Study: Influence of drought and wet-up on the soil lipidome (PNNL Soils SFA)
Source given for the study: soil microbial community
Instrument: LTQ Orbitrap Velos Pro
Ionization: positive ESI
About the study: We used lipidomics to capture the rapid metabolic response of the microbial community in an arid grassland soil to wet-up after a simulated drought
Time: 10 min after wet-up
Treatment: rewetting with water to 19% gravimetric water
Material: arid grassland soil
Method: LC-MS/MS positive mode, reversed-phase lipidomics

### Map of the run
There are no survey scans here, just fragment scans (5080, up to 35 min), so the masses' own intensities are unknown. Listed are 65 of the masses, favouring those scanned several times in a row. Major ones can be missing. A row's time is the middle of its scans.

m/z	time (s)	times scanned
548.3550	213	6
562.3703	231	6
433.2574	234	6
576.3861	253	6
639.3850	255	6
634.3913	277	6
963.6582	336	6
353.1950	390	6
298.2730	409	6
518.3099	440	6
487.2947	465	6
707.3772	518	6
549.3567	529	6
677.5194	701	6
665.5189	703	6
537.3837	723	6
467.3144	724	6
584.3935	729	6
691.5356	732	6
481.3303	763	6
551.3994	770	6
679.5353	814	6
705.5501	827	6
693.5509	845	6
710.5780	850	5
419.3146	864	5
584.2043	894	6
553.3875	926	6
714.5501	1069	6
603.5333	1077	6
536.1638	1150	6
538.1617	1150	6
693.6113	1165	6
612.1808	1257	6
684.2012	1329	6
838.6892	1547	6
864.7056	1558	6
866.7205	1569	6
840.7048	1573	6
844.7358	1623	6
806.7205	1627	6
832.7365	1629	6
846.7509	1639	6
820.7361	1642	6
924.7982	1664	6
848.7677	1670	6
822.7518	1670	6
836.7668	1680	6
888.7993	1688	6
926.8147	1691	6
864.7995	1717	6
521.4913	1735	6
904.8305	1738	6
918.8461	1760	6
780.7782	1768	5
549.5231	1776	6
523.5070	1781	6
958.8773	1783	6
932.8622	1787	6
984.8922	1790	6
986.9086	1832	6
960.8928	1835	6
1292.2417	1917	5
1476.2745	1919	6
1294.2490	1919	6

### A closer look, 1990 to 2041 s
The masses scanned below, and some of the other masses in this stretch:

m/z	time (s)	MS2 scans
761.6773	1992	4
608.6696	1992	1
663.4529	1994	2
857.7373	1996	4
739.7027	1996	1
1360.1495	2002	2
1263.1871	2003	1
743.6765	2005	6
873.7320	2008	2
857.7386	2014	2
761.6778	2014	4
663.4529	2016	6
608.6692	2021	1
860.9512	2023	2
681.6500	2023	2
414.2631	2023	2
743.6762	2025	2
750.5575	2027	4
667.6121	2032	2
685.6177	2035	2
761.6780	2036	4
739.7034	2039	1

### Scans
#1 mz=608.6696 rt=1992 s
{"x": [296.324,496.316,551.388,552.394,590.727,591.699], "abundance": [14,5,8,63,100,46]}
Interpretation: Likely inorganic or metal-containing ion.

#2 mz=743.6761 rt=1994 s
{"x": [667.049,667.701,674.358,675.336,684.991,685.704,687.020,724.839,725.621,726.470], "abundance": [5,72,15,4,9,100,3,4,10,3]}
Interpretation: The ion is C49H88N2NaO+. This scan alone may not settle the call. Some main peaks are unassigned, so the spectrum may be mixed.

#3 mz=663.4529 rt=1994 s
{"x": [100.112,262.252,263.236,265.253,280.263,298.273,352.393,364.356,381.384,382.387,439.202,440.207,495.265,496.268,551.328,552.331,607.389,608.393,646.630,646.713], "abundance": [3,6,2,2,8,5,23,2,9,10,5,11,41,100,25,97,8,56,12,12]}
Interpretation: The ion is C42H64O4P+.

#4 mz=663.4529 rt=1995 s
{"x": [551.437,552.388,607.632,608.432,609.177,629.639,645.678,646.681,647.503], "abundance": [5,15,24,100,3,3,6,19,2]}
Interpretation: Likely Tris(2,4-di-tert-butylphenyl)phosphate, CC(C)(C)c1ccc(OP(=O)(Oc2ccc(C(C)(C)C)cc2C(C)(C)C)Oc2ccc(C(C)(C)C)cc2C(C)(C)C)c(C(C)(C)C)c1 (C42H63O4P, [M+H]+). Class: Organic phosphoric acids and derivatives. This scan alone may not settle the call.
Peak assignments:
- 608.432 C39H61O3P+•
Ranked candidates for C42H63O4P [M+H]+:
- 0.77 Tris(2,4-di-tert-butylphenyl)phosphate, CC(C)(C)c1ccc(OP(=O)(Oc2ccc(C(C)(C)C)cc2C(C)(C)C)Oc2ccc(C(C)(C)C)cc2C(C)(C)C)c(C(C)(C)C)c1
- 0.23 not listed

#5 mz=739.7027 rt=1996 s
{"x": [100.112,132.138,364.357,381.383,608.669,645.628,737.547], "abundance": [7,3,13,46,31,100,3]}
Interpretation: Fragments with one fitting formula: 100.112 C6H14N+. Ranked ion formulas (unconfirmed): C49H91N2O2+ 0.46. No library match.

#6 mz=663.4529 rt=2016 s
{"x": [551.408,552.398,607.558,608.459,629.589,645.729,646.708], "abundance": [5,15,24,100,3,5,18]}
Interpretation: The ion is C42H64O4P+. This scan alone may not settle the call. Some main peaks are unassigned, so the spectrum may be mixed.

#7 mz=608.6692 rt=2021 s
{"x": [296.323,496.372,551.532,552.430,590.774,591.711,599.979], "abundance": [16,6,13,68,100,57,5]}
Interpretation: Likely inorganic or metal-containing ion.

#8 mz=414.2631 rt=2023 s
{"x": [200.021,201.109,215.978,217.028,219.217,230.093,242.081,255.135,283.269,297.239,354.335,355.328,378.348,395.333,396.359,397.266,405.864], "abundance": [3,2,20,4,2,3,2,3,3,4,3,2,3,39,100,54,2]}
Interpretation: The ion is C25H36NO4+. This scan alone may not settle the call. Some main peaks are unassigned, so the spectrum may be mixed.

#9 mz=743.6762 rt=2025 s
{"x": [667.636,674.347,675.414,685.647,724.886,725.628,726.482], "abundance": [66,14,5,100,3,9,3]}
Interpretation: Ranked ion formulas (unconfirmed): C44H92N2O4P+ 0.08. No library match.

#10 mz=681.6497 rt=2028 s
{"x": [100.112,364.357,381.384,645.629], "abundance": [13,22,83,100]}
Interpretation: [M+H]+ of C42H84N2O4; a weak lead is CCCCCCC(O)CCCCCCCCCCC(=O)NCCCCCCNC(=O)CCCCCCCCCCC(O)CCCCCC or something close to it. Class: Fatty Acyls.
Peak assignments:
- 100.112 C6H14N+
- 364.357 C24H46NO+
- 381.384 C24H49N2O+
- 645.629 C42H81N2O2+ (2 H2O lost)

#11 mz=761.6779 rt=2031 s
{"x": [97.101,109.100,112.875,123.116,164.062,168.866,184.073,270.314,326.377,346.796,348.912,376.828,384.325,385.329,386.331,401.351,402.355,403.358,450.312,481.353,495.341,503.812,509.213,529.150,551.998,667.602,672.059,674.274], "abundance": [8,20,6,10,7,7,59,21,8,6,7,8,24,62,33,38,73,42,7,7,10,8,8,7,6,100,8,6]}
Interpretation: Fragments with one fitting formula: 123.116 C9H15+, 97.101 C7H13+. Formula: undetermined. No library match.

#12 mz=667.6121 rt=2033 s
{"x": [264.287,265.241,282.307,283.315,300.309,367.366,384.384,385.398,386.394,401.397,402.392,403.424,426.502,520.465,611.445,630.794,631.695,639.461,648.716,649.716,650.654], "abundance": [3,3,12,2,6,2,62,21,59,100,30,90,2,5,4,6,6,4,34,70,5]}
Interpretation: Best ion formula, uncertain: C44H79N2O2+. This scan alone may not settle the call.

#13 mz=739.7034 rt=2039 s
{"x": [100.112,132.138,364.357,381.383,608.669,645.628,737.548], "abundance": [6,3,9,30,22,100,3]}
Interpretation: Ranked ion formulas (unconfirmed): C49H91N2O2+ 0.59. If C49H91N2O2+: assigned ions: 645.628 C42H81N2O2+, 608.669 C41H86NO+, 381.383 C24H49N2O+, 364.357 C24H46NO+, 100.112 C6H14N+. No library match.

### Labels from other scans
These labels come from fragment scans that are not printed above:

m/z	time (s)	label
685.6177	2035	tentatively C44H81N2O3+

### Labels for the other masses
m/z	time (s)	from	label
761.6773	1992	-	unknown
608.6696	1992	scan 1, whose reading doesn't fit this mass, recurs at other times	unknown (perhaps background, or a peak's tail)
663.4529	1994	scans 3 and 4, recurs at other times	likely Tris(2,4-di-tert-butylphenyl)phosphate, C42H63O4P [M+H]+, usually a lab contaminant (perhaps background, or a peak's tail)
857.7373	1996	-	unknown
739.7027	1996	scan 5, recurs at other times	unknown (perhaps background, or a peak's tail)
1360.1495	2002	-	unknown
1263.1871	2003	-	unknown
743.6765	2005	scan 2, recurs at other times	probably C49H88N2NaO+ (the spectrum may be mixed) (perhaps background, or a peak's tail)
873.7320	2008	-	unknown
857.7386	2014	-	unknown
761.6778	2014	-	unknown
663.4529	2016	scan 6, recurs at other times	probably C42H64O4P+ (the spectrum may be mixed) (perhaps background, or a peak's tail)
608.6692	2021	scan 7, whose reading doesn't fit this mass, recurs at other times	unknown (perhaps background, or a peak's tail)
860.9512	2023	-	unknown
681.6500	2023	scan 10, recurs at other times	tentatively CCCCCCC(O)CCCCCCCCCCC(=O)NCCCCCCNC(=O)CCCCCCCCCCC(O)CCCCCC or an isomer, C42H84N2O4 [M+H]+, usually a lab contaminant (perhaps background, or a peak's tail)
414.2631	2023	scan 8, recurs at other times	probably C25H36NO4+ (the spectrum may be mixed) (perhaps background, or a peak's tail)
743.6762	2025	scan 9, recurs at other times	unknown (perhaps background, or a peak's tail)
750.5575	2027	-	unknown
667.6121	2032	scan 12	tentatively C44H79N2O2+
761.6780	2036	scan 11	unknown
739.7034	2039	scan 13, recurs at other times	unknown (perhaps background, or a peak's tail)